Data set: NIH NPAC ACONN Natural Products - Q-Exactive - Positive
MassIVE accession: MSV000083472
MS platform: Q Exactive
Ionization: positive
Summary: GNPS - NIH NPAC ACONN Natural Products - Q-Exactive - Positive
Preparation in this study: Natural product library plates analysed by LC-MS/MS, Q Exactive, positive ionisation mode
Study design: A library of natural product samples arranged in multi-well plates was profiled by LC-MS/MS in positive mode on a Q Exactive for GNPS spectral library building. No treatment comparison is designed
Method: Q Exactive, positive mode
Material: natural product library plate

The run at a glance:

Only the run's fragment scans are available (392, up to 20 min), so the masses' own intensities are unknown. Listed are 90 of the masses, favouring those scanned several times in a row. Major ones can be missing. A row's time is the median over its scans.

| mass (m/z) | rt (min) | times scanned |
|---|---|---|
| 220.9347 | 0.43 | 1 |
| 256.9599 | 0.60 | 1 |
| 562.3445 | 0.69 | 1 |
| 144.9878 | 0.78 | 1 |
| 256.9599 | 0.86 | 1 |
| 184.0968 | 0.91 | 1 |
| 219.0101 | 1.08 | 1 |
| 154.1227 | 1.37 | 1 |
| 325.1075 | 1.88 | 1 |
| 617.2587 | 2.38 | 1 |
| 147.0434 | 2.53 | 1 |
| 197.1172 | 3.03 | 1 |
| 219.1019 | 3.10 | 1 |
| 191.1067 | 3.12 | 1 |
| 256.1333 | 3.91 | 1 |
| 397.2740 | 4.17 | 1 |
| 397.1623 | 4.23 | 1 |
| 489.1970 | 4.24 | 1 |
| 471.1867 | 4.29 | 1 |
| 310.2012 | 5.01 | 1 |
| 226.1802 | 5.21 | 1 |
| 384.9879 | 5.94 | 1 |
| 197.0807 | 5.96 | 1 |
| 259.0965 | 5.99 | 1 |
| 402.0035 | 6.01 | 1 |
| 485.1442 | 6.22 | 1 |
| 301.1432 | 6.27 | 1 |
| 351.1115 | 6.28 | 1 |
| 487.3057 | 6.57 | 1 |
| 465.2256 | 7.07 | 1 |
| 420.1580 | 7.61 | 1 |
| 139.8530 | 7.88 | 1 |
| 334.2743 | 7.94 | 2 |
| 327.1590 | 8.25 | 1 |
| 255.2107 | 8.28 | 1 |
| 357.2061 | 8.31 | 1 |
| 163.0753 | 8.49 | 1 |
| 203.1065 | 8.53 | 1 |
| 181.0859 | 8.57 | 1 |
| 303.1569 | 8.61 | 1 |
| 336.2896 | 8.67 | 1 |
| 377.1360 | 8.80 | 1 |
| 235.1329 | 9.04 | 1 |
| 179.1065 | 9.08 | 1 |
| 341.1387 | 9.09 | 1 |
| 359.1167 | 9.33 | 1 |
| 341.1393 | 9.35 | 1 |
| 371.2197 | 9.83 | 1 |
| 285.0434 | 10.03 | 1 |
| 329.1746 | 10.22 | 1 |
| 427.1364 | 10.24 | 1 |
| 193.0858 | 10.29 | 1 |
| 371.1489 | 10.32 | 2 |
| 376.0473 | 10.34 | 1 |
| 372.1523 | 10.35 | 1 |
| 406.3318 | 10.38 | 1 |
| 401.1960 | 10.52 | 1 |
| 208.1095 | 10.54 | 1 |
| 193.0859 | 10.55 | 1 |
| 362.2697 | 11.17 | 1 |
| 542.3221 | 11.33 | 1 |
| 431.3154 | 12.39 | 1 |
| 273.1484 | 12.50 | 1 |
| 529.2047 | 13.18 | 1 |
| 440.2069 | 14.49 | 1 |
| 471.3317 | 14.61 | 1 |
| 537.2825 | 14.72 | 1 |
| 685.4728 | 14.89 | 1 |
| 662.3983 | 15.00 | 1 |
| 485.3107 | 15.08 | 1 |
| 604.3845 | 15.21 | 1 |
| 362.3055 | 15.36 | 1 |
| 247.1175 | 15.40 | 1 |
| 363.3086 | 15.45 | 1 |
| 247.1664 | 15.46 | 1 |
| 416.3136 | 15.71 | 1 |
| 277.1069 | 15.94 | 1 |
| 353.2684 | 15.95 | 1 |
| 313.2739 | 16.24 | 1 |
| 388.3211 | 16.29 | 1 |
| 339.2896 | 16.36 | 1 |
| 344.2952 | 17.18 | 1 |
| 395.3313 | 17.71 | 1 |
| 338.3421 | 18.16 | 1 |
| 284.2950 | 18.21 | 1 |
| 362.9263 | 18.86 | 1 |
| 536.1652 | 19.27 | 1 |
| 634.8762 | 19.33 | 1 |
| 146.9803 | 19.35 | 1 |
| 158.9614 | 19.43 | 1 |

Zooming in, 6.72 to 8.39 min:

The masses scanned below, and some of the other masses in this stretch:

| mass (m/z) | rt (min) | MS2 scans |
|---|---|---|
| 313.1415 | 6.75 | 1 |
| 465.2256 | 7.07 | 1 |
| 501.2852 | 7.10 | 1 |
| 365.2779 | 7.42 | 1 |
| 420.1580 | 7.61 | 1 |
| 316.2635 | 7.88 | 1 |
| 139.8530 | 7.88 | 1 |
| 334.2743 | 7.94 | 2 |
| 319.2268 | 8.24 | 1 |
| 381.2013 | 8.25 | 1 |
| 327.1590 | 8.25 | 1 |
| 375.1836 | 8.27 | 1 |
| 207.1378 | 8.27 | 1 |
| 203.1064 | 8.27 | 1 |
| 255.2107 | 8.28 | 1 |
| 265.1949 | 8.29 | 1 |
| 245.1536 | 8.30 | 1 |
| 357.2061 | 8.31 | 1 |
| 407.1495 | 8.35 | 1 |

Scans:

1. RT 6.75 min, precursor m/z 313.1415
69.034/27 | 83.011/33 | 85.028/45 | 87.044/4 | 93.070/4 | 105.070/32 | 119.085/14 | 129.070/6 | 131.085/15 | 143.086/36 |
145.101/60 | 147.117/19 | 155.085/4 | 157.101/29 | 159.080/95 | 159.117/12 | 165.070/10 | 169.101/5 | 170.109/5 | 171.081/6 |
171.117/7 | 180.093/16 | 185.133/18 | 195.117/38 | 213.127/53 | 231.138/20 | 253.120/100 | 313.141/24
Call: Best ion formula, uncertain: C17H22NaO4+. Confidence 0.82.
Assigned peaks: 313.141: precursor; 253.120: C15H18NaO2+ (C2H4O2 lost); 231.138: C15H19O2+ (C2H3NaO2 lost); 213.127: C15H17O+; 195.117: C15H15+; 185.133: C14H17+; 180.093: C14H12+•; 171.117: C13H15+; 171.081: C12H11O+; 169.101: C13H13+; 165.070: C13H9+; 159.117: C12H15+; 159.080: C11H11O+; 157.101: C12H13+; 155.085: C12H11+; 147.117: C11H15+; 145.101: C11H13+; 143.086: C11H11+; 131.085: C10H11+; 129.070: C10H9+; 119.085: C9H11+; 105.070: C8H9+; 93.070: C7H9+; 87.044: C4H7O2+; 85.028: C4H5O2+; 83.011: C2H4NaO2+; 69.034: C4H5O+

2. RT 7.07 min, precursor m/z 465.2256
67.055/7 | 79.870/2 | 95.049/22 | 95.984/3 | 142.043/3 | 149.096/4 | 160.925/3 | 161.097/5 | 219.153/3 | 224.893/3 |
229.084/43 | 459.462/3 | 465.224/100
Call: Fragments with one fitting formula: 149.096 C10H13O+, 95.049 C6H7O+, 67.055 C5H7+. Tentative formulas, best first: C21H38O9P+ 0.48. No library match.

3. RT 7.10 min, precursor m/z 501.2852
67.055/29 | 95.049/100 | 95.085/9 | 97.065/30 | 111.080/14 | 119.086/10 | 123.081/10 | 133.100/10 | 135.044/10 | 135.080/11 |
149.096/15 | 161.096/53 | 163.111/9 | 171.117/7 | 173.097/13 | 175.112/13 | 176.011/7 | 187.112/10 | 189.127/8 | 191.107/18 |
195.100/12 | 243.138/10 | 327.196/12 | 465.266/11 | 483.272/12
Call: The ion is C29H41O7+. Confidence 0.99. Likely class: Steroids and steroid derivatives.
Assigned peaks: 327.196: C21H27O3+; 243.138: C16H19O2+; 191.107: C12H15O2+; 189.127: C13H17O+; 187.112: C13H15O+; 175.112: C12H15O+; 173.097: C12H13O+; 171.117: C13H15+; 163.111: C11H15O+; 161.096: C11H13O+; 149.096: C10H13O+; 135.080: C9H11O+; 135.044: C8H7O2+; 123.081: C8H11O+; 119.086: C9H11+; 111.080: C7H11O+; 97.065: C6H9O+; 95.085: C7H11+; 95.049: C6H7O+; 67.055: C5H7+

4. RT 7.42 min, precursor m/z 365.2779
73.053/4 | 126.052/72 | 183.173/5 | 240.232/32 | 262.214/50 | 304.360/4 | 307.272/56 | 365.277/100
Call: Lauramidopropyl betaine, CCCCCCCCCCCC(=O)NCCC[N+](C)(C)CC(=O)[O-] or a close isomer (C19H38N2O3, [M+Na]+). Confidence 0.94.
Assigned peaks: 365.277: precursor; 307.272: C17H36N2NaO+ (C2H2O2 lost); 262.214: C15H29NNaO+; 240.232: C15H30NO+; 126.052: C4H9NNaO2+

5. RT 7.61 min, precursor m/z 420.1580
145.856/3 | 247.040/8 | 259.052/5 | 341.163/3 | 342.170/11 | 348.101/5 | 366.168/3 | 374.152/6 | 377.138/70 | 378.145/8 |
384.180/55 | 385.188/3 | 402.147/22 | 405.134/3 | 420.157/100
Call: Precursor loses H2O to 402.147, HCl to 384.180. Tentative formulas, best first: C22H27ClNO5+ 0.16. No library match.

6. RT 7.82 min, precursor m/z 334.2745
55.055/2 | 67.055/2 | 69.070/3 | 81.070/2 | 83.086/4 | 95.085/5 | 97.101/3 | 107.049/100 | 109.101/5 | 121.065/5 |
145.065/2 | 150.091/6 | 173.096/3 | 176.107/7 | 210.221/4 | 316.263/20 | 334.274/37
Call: Neutral formula C21H35NO2 ([M+H]+); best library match 4-[(E)-3-Hydroxy-8,10-dimethyl-2-(methylamino)dodec-6-enyl]phenol, SMILES CCC(C)CC(C)C=CCCC(O)C(Cc1ccc(O)cc1)NC. Chain, branch and double-bond positions are not determined.
Assigned peaks: 334.274: precursor; 316.263: C21H34NO+ (H2O lost); 210.221: C14H28N+; 176.107: C11H14NO+; 173.096: C12H13O+; 150.091: C9H12NO+; 145.065: C10H9O+; 121.065: C8H9O+; 109.101: C8H13+; 107.049: C7H7O+; 97.101: C7H13+; 95.085: C7H11+; 83.086: C6H11+; 81.070: C6H9+; 69.070: C5H9+; 67.055: C5H7+; 55.055: C4H7+

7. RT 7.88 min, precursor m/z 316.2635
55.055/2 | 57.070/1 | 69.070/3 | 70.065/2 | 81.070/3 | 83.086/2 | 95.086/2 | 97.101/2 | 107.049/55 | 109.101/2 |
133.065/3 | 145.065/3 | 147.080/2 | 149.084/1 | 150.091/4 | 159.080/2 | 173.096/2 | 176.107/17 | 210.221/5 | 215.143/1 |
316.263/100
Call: Elutes with scan 6, and the two masses fit one molecule, C21H35NO2, as [M+H]+ there and [M+H-H2O]+ here. The ion is then C21H34NO+.
Assigned peaks: 316.263: precursor; 210.221: C14H28N+; 176.107: C11H14NO+; 150.091: C9H12NO+; 145.065: C10H9O+; 133.065: C9H9O+; 109.101: C8H13+; 107.049: C7H7O+; 81.070: C6H9+; 69.070: C5H9+

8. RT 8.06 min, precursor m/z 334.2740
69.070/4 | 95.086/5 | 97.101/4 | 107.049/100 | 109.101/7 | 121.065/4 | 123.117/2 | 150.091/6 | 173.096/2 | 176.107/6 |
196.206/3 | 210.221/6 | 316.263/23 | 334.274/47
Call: Putatively 4-[(E)-3-Hydroxy-8,10-dimethyl-2-(methylamino)dodec-6-enyl]phenol (C21H35NO2, [M+H]+): CCC(C)CC(C)C=CCCC(O)C(Cc1ccc(O)cc1)NC Chain isomers are possible.
Assigned peaks: 334.274: precursor; 316.263: C21H34NO+ (H2O lost); 210.221: C14H28N+; 196.206: C13H26N+; 176.107: C11H14NO+; 173.096: C12H13O+; 150.091: C9H12NO+; 123.117: C9H15+; 121.065: C8H9O+; 109.101: C8H13+; 107.049: C7H7O+; 97.101: C7H13+; 95.086: C7H11+; 69.070: C5H9+

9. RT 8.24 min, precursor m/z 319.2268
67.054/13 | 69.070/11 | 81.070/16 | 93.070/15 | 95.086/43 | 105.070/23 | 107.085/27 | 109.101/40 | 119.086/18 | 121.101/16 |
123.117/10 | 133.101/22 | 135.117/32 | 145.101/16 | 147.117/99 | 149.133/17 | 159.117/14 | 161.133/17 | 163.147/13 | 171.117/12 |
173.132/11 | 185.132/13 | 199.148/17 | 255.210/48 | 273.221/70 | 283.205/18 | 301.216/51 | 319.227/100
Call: The ion is C20H31O3+. Confidence 1.00.
Assigned peaks: 319.227: precursor; 301.216: C20H29O2+ (H2O lost); 283.205: C20H27O+ (2 H2O lost); 273.221: C19H29O+ (CH2O2 lost); 255.210: C19H27+ (CH2O2 + H2O lost); 199.148: C15H19+; 185.132: C14H17+; 173.132: C13H17+; 171.117: C13H15+; 163.147: C12H19+; 161.133: C12H17+; 159.117: C12H15+; 149.133: C11H17+; 147.117: C11H15+; 145.101: C11H13+; 135.117: C10H15+; 133.101: C10H13+; 123.117: C9H15+; 121.101: C9H13+; 119.086: C9H11+; 109.101: C8H13+; 107.085: C8H11+; 105.070: C8H9+; 95.086: C7H11+; 93.070: C7H9+; 81.070: C6H9+; 69.070: C5H9+; 67.054: C5H7+

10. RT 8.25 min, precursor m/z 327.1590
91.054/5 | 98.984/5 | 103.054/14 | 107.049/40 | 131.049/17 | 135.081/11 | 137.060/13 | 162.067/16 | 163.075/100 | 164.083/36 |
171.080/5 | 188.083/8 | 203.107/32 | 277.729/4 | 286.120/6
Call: The ion is C20H23O4+. Confidence 1.00.
Assigned peaks: 203.107: C13H15O2+; 171.080: C12H11O+; 164.083: C10H12O2+•; 163.075: C10H11O2+; 162.067: C10H10O2+•; 137.060: C8H9O2+; 135.081: C9H11O+; 131.049: C9H7O+; 107.049: C7H7O+; 103.054: C8H7+; 91.054: C7H7+

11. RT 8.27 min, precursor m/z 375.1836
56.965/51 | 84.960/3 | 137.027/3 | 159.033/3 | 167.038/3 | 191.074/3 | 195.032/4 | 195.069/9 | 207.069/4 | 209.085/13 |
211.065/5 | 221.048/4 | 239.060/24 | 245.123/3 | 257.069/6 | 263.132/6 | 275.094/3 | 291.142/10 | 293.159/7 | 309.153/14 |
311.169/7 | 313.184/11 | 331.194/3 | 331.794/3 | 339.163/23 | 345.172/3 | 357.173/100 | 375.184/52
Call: Precursor loses H2O to 357.173, 2 H2O to 339.163. No confident formula. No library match.

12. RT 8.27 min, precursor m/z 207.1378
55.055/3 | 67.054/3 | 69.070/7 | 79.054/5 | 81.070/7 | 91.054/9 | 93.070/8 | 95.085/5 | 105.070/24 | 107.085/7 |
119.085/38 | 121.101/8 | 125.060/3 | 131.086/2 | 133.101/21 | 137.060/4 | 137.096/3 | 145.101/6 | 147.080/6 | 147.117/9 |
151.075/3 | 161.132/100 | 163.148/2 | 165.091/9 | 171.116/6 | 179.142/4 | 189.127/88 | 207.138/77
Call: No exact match. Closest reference: 5-(6-Methyl-6-hydroxyheptyl)furan-2(5H)-one, CC(C)(O)CCCCCC1C=CC(=O)O1 ([M+H-H2O]+ 195.1380), shifted by +12.0000 (+C). 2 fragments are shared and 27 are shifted. Ion formula C13H19O2+. The link is tentative.
Assigned peaks: 207.138: precursor; 189.127: C13H17O+ (H2O lost); 171.116: C13H15+ (2 H2O lost); 165.091: C10H13O2+ (C3H6 lost); 161.132: C12H17+ (CH2O2 lost); 151.075: C9H11O2+ (C4H8 lost); 147.117: C11H15+ (C2H4O2 lost); 147.080: C10H11O+ (C3H8O lost); 145.101: C11H13+ (C2H6O2 lost); 137.060: C8H9O2+ (C5H10 lost); 133.101: C10H13+ (C3H6O2 lost); 131.086: C10H11+ (C3H8O2 lost); 125.060: C7H9O2+ (C6H10 lost); 121.101: C9H13+ (C4H6O2 lost); 119.085: C9H11+ (C4H8O2 lost); 107.085: C8H11+; 105.070: C8H9+; 95.085: C7H11+; 93.070: C7H9+; 91.054: C7H7+; 81.070: C6H9+; 79.054: C6H7+; 69.070: C5H9+; 67.054: C5H7+; 55.055: C4H7+

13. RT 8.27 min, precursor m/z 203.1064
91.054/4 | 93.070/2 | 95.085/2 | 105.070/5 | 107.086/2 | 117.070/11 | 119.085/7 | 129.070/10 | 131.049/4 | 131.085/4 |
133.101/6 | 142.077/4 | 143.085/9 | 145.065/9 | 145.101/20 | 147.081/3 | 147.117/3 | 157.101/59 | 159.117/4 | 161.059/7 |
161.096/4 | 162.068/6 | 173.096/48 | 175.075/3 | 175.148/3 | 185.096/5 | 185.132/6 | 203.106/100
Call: The ion is C13H15O2+. Confidence 0.93.
Assigned peaks: 203.106: precursor; 185.096: C13H13O+ (H2O lost); 175.075: C11H11O2+ (C2H4 lost); 173.096: C12H13O+ (CH2O lost); 161.096: C11H13O+ (C2H2O lost); 161.059: C10H9O2+ (C3H6 lost); 159.117: C12H15+ (CO2 lost); 157.101: C12H13+ (CH2O2 lost); 147.117: C11H15+ (C2O2 lost); 147.081: C10H11O+ (C3H4O lost); 145.101: C11H13+ (C2H2O2 lost); 145.065: C10H9O+ (C3H6O lost); 143.085: C11H11+ (C2H4O2 lost); 133.101: C10H13+ (C3H2O2 lost); 131.085: C10H11+ (C3H4O2 lost); 131.049: C9H7O+ (C4H8O lost); 129.070: C10H9+ (C3H6O2 lost); 119.085: C9H11+ (C4H4O2 lost); 117.070: C9H9+ (C4H6O2 lost); 105.070: C8H9+ (C5H6O2 lost); 91.054: C7H7+

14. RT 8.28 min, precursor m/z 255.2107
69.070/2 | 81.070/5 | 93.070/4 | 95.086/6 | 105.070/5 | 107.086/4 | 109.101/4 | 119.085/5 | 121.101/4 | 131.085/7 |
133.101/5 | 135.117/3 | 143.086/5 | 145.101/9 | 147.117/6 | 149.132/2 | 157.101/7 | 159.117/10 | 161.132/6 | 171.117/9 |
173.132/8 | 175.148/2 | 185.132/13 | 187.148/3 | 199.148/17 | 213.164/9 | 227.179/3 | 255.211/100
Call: The ion is C19H27+. Confidence 1.00.
Assigned peaks: 255.211: precursor; 227.179: C17H23+ (C2H4 lost); 213.164: C16H21+ (C3H6 lost); 199.148: C15H19+ (C4H8 lost); 187.148: C14H19+ (C5H8 lost); 185.132: C14H17+ (C5H10 lost); 175.148: C13H19+ (C6H8 lost); 173.132: C13H17+ (C6H10 lost); 171.117: C13H15+ (C6H12 lost); 161.132: C12H17+ (C7H10 lost); 159.117: C12H15+ (C7H12 lost); 157.101: C12H13+ (C7H14 lost); 149.132: C11H17+; 147.117: C11H15+; 145.101: C11H13+; 143.086: C11H11+; 135.117: C10H15+; 133.101: C10H13+; 131.085: C10H11+; 121.101: C9H13+; 119.085: C9H11+; 109.101: C8H13+; 107.086: C8H11+; 105.070: C8H9+; 95.086: C7H11+; 93.070: C7H9+; 81.070: C6H9+; 69.070: C5H9+

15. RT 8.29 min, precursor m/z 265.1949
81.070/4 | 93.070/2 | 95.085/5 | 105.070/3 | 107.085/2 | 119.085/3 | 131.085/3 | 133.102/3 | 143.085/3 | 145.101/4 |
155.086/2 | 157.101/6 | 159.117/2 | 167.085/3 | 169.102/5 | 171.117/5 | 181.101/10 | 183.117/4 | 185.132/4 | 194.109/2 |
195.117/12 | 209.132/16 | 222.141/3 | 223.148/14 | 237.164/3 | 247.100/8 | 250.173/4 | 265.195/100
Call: The ion is C20H25+. Confidence 0.99.
Assigned peaks: 265.195: precursor; 237.164: C18H21+ (C2H4 lost); 223.148: C17H19+ (C3H6 lost); 222.141: C17H18+•; 209.132: C16H17+ (C4H8 lost); 195.117: C15H15+ (C5H10 lost); 194.109: C15H14+•; 185.132: C14H17+ (C6H8 lost); 183.117: C14H15+ (C6H10 lost); 181.101: C14H13+ (C6H12 lost); 171.117: C13H15+ (C7H10 lost); 169.102: C13H13+ (C7H12 lost); 167.085: C13H11+ (C7H14 lost); 159.117: C12H15+; 157.101: C12H13+; 155.086: C12H11+; 145.101: C11H13+; 143.085: C11H11+; 133.102: C10H13+; 131.085: C10H11+; 119.085: C9H11+; 107.085: C8H11+; 105.070: C8H9+; 95.085: C7H11+; 93.070: C7H9+; 81.070: C6H9+

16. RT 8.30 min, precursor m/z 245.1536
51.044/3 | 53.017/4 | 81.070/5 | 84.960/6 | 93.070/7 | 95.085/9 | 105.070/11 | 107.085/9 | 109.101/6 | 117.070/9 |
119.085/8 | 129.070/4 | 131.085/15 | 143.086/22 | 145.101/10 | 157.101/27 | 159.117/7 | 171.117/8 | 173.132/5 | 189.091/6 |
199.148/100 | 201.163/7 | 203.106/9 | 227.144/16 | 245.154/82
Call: The ion is C16H21O2+. Confidence 1.00.
Chance of each structure: 0.12 Fenestrel, CCC1C(c2ccccc2)=CCC(C(=O)O)C1C as [M+H]+; 0.04 C=C1CCCC2(C)CC3OC(=O)C4(CC4)C3CC12O as [M+H-H2O]+; 0.84 none of these
Assigned peaks: 245.154: precursor; 227.144: C16H19O+ (H2O lost); 203.106: C13H15O2+ (C3H6 lost); 201.163: C15H21+ (CO2 lost); 199.148: C15H19+ (CH2O2 lost); 189.091: C12H13O2+ (C4H8 lost); 173.132: C13H17+ (C3H4O2 lost); 171.117: C13H15+ (C3H6O2 lost); 159.117: C12H15+ (C4H6O2 lost); 157.101: C12H13+ (C4H8O2 lost); 145.101: C11H13+; 143.086: C11H11+; 131.085: C10H11+; 129.070: C10H9+; 119.085: C9H11+; 117.070: C9H9+; 109.101: C8H13+; 107.085: C8H11+; 105.070: C8H9+; 95.085: C7H11+; 93.070: C7H9+; 81.070: C6H9+

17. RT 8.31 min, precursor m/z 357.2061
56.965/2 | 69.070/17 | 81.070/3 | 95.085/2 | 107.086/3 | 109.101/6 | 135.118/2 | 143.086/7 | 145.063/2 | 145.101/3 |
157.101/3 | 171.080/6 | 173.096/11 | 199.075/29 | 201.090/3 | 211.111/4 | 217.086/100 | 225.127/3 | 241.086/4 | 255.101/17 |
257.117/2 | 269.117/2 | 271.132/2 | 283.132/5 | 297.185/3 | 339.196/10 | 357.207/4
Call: The ion is C22H29O4+. Confidence 1.00.
Assigned peaks: 357.207: precursor; 339.196: C22H27O3+ (H2O lost); 283.132: C18H19O3+ (C4H10O lost); 255.101: C16H15O3+; 217.086: C13H13O3+; 211.111: C15H15O+; 199.075: C13H11O2+; 173.096: C12H13O+; 171.080: C12H11O+; 143.086: C11H11+; 109.101: C8H13+; 69.070: C5H9+

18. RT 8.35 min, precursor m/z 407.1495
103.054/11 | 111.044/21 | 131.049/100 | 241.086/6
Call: The ion is C24H23O6+. Confidence 0.99.
Chance of each structure: 0.11 O=C(C=Cc1ccccc1)OC1COC2C(OC(=O)C=Cc3ccccc3)COC12 as [M+H]+; 0.09 bis[(E)-3-phenylprop-2-enoyl] hexanedioate, O=C(C=Cc1ccccc1)OC(=O)CCCCC(=O)OC(=O)C=Cc1ccccc1 as [M+H]+; 0.04 COC1OCC(OC(=O)C=Cc2ccccc2)C(O)C1OC(=O)C=Cc1ccccc1 as [M+H-H2O]+; 0.76 none of these
Assigned peaks: 241.086: C15H13O3+; 131.049: C9H7O+; 111.044: C6H7O2+; 103.054: C8H7+

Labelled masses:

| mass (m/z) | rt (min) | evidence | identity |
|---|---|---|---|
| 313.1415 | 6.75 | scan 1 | tentatively C17H22NaO4+ |
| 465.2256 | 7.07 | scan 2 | not assigned |
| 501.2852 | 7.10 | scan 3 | C29H41O7+ |
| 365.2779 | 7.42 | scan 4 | Lauramidopropyl betaine or an isomer, C19H38N2O3 [M+Na]+, usually a lab contaminant |
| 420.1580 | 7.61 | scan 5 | not assigned |
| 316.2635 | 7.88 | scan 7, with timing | probably [M+H-H2O]+ of the molecule that gives 334.2743 (C21H35NO2) |
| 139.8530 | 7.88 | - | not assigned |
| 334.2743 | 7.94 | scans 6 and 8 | putatively 4-[(E)-3-Hydroxy-8,10-dimethyl-2-(methylamino)dodec-6-enyl]phenol or an isomer, C21H35NO2 [M+H]+ |
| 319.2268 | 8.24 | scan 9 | C20H31O3+ |
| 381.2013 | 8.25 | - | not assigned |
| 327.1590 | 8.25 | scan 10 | C20H23O4+ |
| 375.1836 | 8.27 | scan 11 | not assigned |
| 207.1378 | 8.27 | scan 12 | C13H19O2+ |
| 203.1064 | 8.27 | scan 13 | C13H15O2+ |
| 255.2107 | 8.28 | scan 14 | C19H27+ |
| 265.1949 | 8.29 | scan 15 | C20H25+ |
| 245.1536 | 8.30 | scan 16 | C16H21O2+ |
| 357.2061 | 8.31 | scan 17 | C22H29O4+ |
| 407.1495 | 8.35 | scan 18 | C24H23O6+ |

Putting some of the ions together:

- At 7.94 min, 2 masses probably come from one molecule, putatively 4-[(E)-3-Hydroxy-8,10-dimethyl-2-(methylamino)dodec-6-enyl]phenol or an isomer (C21H35NO2): 334.2743 [M+H]+ and 316.2635 [M+H-H2O]+.